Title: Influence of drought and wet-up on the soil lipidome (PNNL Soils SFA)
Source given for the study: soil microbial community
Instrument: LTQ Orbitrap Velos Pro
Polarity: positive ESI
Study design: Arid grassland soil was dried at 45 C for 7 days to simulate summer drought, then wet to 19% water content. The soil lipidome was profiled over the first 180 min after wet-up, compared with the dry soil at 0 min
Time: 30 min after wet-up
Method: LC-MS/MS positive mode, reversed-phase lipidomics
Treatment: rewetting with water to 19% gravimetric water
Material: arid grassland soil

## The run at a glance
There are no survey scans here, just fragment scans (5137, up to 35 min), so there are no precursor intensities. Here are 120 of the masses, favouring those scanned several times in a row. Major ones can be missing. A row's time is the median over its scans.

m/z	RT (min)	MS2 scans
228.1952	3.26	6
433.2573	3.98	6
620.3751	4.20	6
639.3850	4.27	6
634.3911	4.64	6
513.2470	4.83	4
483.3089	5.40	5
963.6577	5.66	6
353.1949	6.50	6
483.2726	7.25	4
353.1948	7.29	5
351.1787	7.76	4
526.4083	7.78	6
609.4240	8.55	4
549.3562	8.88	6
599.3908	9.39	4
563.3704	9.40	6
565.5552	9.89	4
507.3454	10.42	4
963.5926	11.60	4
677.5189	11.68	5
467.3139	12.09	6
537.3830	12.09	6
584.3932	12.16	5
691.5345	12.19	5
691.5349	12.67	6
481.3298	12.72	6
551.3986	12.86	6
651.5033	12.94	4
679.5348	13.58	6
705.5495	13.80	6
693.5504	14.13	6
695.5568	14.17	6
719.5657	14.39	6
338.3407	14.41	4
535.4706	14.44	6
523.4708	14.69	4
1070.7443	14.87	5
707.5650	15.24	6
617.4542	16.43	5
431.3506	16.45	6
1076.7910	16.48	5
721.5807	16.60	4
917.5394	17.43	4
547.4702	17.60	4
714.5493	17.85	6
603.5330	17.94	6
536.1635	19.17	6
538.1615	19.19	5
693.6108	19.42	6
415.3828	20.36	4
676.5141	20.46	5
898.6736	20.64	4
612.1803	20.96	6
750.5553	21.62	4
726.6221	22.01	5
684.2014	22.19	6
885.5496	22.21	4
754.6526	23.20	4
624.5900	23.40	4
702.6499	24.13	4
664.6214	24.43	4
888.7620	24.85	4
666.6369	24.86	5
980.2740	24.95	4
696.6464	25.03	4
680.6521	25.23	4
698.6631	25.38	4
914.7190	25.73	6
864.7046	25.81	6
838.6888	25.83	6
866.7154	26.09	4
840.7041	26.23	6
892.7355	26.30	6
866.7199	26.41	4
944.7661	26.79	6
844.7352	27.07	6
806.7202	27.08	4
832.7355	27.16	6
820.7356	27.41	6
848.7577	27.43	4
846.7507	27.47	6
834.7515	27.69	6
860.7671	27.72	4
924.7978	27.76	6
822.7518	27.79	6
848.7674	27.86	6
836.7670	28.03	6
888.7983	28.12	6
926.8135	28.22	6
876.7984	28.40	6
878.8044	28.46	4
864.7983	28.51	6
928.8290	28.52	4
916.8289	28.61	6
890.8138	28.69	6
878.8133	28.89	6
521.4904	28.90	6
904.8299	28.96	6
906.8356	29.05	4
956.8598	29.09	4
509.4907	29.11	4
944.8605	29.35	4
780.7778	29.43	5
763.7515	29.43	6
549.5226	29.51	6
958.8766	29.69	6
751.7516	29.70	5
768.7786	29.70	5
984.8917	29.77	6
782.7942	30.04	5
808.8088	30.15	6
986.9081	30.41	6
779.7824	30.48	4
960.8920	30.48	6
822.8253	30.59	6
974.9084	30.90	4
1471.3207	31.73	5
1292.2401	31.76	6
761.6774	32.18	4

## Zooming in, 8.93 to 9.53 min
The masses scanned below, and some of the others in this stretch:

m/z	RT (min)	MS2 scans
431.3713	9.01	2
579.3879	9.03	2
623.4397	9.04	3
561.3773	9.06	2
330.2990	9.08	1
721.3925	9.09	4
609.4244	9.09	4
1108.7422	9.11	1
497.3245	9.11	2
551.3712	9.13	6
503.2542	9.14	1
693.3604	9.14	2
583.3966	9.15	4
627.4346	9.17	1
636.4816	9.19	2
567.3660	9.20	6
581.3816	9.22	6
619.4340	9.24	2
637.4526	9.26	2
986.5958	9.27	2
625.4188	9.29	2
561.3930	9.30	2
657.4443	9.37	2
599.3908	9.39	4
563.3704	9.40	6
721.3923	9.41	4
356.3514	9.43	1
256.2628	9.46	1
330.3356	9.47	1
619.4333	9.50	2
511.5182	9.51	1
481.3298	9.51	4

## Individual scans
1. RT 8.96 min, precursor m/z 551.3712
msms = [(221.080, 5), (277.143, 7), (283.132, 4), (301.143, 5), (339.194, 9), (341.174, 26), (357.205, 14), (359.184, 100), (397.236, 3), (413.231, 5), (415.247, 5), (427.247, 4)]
C35H51O5+; most likely C35H50O5 as [M+H]+. No structure assigned. (p = 0.75). Likely class: Prenol lipids.
Annotated peaks:
m/z 221.080 C12H13O4+
m/z 277.143 C16H21O4+
m/z 283.132 C18H19O3+
m/z 301.143 C18H21O4+
m/z 339.194 C22H27O3+
m/z 341.174 C21H25O4+
m/z 357.205 C22H29O4+
m/z 359.184 C21H27O5+
m/z 413.231 C25H33O5+
m/z 415.247 C25H35O5+
m/z 427.247 C26H35O5+

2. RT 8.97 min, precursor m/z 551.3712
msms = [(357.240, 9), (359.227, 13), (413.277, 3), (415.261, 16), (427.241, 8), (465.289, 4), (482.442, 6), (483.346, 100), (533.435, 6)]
Ion formula probably C35H51O5+. This scan alone may not settle the call. (p = 0.75).
Annotated peaks:
m/z 357.240 C23H33O3+
m/z 483.346 C31H47O4+ (loss of C4H4O)

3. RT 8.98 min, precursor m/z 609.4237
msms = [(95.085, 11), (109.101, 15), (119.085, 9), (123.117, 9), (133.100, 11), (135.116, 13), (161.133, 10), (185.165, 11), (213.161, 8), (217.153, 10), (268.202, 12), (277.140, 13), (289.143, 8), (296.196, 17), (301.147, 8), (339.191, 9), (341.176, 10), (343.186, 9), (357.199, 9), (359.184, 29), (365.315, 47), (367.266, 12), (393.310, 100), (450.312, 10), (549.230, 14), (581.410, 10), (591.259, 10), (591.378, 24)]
Small ions: 135.116 C10H15+, 133.100 C10H13+, 123.117 C9H15+, 119.085 C9H11+, 109.101 C8H13+, 95.085 C7H11+.

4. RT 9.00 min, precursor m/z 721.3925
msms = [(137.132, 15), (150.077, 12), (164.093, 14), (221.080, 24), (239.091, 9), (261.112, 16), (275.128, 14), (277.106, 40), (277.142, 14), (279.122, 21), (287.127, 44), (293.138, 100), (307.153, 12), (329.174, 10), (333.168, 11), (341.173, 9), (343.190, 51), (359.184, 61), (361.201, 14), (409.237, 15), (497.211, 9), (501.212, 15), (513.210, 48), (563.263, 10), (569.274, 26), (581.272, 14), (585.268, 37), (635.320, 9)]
Tentative formulas, best first: C42H57O10+ 0.82. The first would be C42H56O10 as [M+H]+. Under C42H57O10+: peaks explained: 635.320 C37H47O9+, 585.268 C32H41O10+, 581.272 C33H41O9+, 569.274 C32H41O9+, 563.263 C33H39O8+, 513.210 C28H33O9+, 501.212 C27H33O9+, 409.237 C26H33O4+, 361.201 C21H29O5+, 359.184 C21H27O5+, 343.190 C21H27O4+, 341.173 C21H25O4+, 333.168 C19H25O5+, 329.174 C20H25O4+, 307.153 C17H23O5+, 293.138 C16H21O5+, 287.127 C17H19O4+, 279.122 C15H19O5+, 277.142 C16H21O4+, 277.106 C15H17O5+, 275.128 C16H19O4+, 261.112 C15H17O4+, 239.091 C12H15O5+, 221.080 C12H13O4+, 137.132 C10H17+.

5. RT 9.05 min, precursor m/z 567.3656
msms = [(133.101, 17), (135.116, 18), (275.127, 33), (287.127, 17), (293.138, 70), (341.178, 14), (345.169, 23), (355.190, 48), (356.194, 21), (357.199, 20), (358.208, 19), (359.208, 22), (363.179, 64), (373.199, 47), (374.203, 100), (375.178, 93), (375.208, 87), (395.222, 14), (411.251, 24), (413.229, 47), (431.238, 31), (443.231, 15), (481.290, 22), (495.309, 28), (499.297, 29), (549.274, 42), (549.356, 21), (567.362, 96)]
Precursor loses H2O to 549.356. Small ions: 135.116 C10H15+, 133.101 C10H13+.

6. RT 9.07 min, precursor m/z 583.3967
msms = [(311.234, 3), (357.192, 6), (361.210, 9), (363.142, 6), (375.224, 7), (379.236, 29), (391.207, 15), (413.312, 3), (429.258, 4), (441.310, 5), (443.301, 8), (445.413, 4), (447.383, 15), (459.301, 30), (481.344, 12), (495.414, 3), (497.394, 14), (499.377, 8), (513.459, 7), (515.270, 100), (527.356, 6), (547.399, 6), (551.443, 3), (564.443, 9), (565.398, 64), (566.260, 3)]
The ion is C36H55O6+. This scan alone may not settle the call. Much of the strong signal is not assigned to this ion.

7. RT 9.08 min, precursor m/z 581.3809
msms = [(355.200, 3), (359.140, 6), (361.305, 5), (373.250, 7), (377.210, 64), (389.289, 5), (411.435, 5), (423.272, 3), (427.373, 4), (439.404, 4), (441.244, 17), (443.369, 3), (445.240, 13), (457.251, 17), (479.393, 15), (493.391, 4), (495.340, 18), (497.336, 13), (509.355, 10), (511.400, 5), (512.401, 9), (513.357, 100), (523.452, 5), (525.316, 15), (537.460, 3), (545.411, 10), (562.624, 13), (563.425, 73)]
Ion formula probably C36H53O6+. This scan alone may not settle the call.

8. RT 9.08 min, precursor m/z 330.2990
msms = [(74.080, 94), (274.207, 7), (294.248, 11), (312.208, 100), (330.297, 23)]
Ion formula probably C19H40NO3+. Much of the strong signal is not assigned to this ion.

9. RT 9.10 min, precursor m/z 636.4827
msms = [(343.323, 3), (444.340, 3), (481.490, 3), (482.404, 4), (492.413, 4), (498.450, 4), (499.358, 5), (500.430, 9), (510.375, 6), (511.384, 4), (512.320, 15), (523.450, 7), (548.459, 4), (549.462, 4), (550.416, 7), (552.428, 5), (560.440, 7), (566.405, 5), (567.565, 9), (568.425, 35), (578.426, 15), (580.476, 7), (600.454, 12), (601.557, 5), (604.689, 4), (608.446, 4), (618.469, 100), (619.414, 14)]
Ion formula probably C37H66NO7+. (p = 0.55).
Annotated peaks:
m/z 500.430 C29H58NO5+
m/z 510.375 C29H52NO6+
m/z 523.450 C36H59O2+
m/z 566.405 C32H56NO7+ (loss of C5H10)
m/z 618.469 C37H64NO6+ (loss of H2O)
Ranked candidates for C37H65NO7 [M+H]+:
CCCCCCCCCCC(O)C1CCC(C2CCC(C(O)CCCCC(CCCCCCCC3=CC(C)OC3=O)=NO)O2)O1 (0.14)
CCCCCCC(CCCC(O)C1CCC(C2CCC(C(O)CCCCCCCCCCCCC3=CC(C)OC3=O)O2)O1)=NO (0.08)
CCCCCCCCCCC(O)C1CCC(C2CCC(C(O)CCCCCCCCCCC(CC3=CC(C)OC3=O)=NO)O2)O1 (0.05)
something else (0.73)

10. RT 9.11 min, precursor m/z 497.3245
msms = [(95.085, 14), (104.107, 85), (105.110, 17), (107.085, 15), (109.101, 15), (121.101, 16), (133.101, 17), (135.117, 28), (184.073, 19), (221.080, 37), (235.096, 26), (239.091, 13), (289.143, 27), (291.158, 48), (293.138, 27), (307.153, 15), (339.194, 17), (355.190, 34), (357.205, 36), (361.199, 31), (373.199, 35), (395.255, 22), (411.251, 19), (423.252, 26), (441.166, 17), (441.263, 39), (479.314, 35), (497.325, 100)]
The ion is C31H45O5+. (p = 0.92).
Annotated peaks:
m/z 95.085 C7H11+
m/z 107.085 C8H11+
m/z 109.101 C8H13+
m/z 121.101 C9H13+
m/z 133.101 C10H13+
m/z 135.117 C10H15+
m/z 221.080 C12H13O4+
m/z 235.096 C13H15O4+
m/z 239.091 C12H15O5+
m/z 289.143 C17H21O4+
m/z 291.158 C17H23O4+
m/z 293.138 C16H21O5+
m/z 307.153 C17H23O5+
m/z 339.194 C22H27O3+
m/z 355.190 C22H27O4+
m/z 357.205 C22H29O4+
m/z 361.199 C21H29O5+
m/z 373.199 C22H29O5+
m/z 395.255 C26H35O3+
m/z 411.251 C26H35O4+ (loss of C5H10O)
m/z 423.252 C27H35O4+ (loss of C4H10O)
m/z 441.263 C27H37O5+ (loss of C4H8)
m/z 479.314 C31H43O4+ (loss of H2O)
m/z 497.325 C31H45O5+ (precursor)

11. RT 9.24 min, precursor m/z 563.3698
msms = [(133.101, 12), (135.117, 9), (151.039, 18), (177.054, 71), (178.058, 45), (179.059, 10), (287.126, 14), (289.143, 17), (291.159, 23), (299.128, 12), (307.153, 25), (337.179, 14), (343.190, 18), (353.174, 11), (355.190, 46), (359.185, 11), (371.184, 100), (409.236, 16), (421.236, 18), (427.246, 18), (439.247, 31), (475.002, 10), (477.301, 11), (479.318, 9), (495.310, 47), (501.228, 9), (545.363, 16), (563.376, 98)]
Tentative formulas, best first: C36H51O5+ 0.89. Under C36H51O5+: assigned product ions: 545.363 C36H49O4+, 495.310 C31H43O5+, 439.247 C27H35O5+, 427.246 C26H35O5+, 421.236 C27H33O4+, 409.236 C26H33O4+, 371.184 C22H27O5+, 359.185 C21H27O5+, 355.190 C22H27O4+, 353.174 C22H25O4+, 343.190 C21H27O4+, 337.179 C22H25O3+, 307.153 C17H23O5+, 299.128 C18H19O4+, 291.159 C17H23O4+, 289.143 C17H21O4+, 287.126 C17H19O4+, 177.054 C10H9O3+, 151.039 C8H7O3+, 135.117 C10H15+, 133.101 C10H13+.

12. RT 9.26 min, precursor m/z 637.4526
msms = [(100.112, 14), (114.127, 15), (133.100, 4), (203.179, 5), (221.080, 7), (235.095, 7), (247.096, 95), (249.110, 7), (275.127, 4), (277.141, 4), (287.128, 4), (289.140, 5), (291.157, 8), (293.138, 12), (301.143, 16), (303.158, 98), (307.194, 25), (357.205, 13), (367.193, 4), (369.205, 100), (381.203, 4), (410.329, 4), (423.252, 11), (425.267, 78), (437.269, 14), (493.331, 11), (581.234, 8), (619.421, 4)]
Small ions: 114.127 C7H16N+, 100.112 C6H14N+.

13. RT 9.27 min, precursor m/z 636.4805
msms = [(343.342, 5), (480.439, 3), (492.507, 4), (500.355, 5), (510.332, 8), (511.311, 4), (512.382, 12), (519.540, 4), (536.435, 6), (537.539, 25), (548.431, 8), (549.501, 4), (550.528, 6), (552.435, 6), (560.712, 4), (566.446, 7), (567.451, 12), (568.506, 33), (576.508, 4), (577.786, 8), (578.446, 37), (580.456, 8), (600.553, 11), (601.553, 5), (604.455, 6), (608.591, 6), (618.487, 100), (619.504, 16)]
Ion formula probably C37H66NO7+. This scan alone may not settle the call.

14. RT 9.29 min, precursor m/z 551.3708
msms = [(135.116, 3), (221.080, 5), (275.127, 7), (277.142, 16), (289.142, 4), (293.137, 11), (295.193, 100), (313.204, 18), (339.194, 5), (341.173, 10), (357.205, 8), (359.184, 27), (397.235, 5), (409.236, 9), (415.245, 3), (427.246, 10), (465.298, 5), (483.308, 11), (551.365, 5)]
Ion formula probably C35H51O5+.

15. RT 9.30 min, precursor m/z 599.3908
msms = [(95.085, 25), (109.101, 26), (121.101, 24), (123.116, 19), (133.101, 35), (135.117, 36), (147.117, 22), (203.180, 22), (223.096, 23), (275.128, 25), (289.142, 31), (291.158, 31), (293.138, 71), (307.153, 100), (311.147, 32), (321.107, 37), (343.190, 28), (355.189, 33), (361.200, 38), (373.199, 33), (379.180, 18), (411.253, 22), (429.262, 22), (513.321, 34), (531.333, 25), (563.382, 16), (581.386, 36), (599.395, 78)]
C36H55O7+; most likely C36H54O7 as [M+H]+. No structure assigned. (p = 0.88). Likely class: Prenol lipids.
Annotated peaks:
m/z 95.085 C7H11+
m/z 109.101 C8H13+
m/z 121.101 C9H13+
m/z 123.116 C9H15+
m/z 133.101 C10H13+
m/z 135.117 C10H15+
m/z 147.117 C11H15+
m/z 203.180 C15H23+
m/z 223.096 C12H15O4+
m/z 289.142 C17H21O4+
m/z 291.158 C17H23O4+
m/z 293.138 C16H21O5+
m/z 307.153 C17H23O5+
m/z 311.147 C16H23O6+
m/z 343.190 C21H27O4+
m/z 355.189 C22H27O4+
m/z 361.200 C21H29O5+
m/z 373.199 C22H29O5+
m/z 411.253 C26H35O4+
m/z 429.262 C26H37O5+
m/z 513.321 C31H45O6+ (loss of C5H10O)
m/z 599.395 C36H55O7+ (precursor)

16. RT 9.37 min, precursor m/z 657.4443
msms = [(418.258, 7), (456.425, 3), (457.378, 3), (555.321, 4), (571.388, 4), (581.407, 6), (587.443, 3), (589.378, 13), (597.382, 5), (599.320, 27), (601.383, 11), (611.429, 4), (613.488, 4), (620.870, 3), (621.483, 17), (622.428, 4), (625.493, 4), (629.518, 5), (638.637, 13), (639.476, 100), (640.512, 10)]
Ion formula probably C38H61N2O7+. This scan alone may not settle the call. Much of the strong signal is not assigned to this ion.

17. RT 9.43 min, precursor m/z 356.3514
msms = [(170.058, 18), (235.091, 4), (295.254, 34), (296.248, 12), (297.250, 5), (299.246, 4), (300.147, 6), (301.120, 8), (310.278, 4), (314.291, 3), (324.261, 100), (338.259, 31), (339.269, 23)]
Ion formula probably C22H46NO2+.

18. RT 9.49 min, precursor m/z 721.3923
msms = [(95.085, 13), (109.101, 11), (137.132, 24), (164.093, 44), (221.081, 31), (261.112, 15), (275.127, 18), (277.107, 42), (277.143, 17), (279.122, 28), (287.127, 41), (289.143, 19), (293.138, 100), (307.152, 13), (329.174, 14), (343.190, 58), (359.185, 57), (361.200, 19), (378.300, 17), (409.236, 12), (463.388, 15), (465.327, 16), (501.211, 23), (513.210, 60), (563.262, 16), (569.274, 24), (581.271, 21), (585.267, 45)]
Tentative formulas, best first: C42H57O10+ 0.65. The first would be C42H56O10 as [M+H]+. Under C42H57O10+: fragment formulas: 585.267 C32H41O10+, 581.271 C33H41O9+, 569.274 C32H41O9+, 563.262 C33H39O8+, 513.210 C28H33O9+, 501.211 C27H33O9+, 409.236 C26H33O4+, 361.200 C21H29O5+, 359.185 C21H27O5+, 343.190 C21H27O4+, 329.174 C20H25O4+, 307.152 C17H23O5+, 293.138 C16H21O5+, 289.143 C17H21O4+, 287.127 C17H19O4+, 279.122 C15H19O5+, 277.143 C16H21O4+, 277.107 C15H17O5+, 275.127 C16H19O4+, 261.112 C15H17O4+, 221.081 C12H13O4+, 137.132 C10H17+, 109.101 C8H13+, 95.085 C7H11+.

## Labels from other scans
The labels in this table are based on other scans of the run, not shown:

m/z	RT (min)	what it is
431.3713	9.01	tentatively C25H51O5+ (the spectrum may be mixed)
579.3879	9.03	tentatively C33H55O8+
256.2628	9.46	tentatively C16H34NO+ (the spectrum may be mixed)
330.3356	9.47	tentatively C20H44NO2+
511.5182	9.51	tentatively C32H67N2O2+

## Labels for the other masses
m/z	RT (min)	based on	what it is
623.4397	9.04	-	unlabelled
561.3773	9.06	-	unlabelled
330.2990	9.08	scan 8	tentatively C19H40NO3+ (the spectrum may be mixed)
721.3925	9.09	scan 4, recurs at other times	unlabelled (perhaps background, or a peak's tail)
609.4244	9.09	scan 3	unlabelled
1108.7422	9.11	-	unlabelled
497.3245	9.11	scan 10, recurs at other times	C31H45O5+ (perhaps background, or a peak's tail)
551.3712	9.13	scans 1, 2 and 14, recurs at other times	probably C35H50O5 [M+H]+ (perhaps background, or a peak's tail)
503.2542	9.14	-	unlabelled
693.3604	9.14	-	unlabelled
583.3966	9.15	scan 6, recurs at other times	probably C36H55O6+ (the spectrum may be mixed) (perhaps background, or a peak's tail)
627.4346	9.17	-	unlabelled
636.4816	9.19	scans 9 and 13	tentatively C37H66NO7+
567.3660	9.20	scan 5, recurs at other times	unlabelled (perhaps background, or a peak's tail)
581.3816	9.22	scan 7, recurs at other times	tentatively C36H53O6+ (perhaps background, or a peak's tail)
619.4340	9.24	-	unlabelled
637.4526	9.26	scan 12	unlabelled
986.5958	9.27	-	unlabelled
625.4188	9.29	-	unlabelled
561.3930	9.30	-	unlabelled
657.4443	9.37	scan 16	tentatively C38H61N2O7+ (the spectrum may be mixed)
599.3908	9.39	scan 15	probably C36H54O7 [M+H]+
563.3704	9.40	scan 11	unlabelled
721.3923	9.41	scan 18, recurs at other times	unlabelled (perhaps background, or a peak's tail)
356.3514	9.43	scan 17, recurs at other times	tentatively C22H46NO2+ (perhaps background, or a peak's tail)
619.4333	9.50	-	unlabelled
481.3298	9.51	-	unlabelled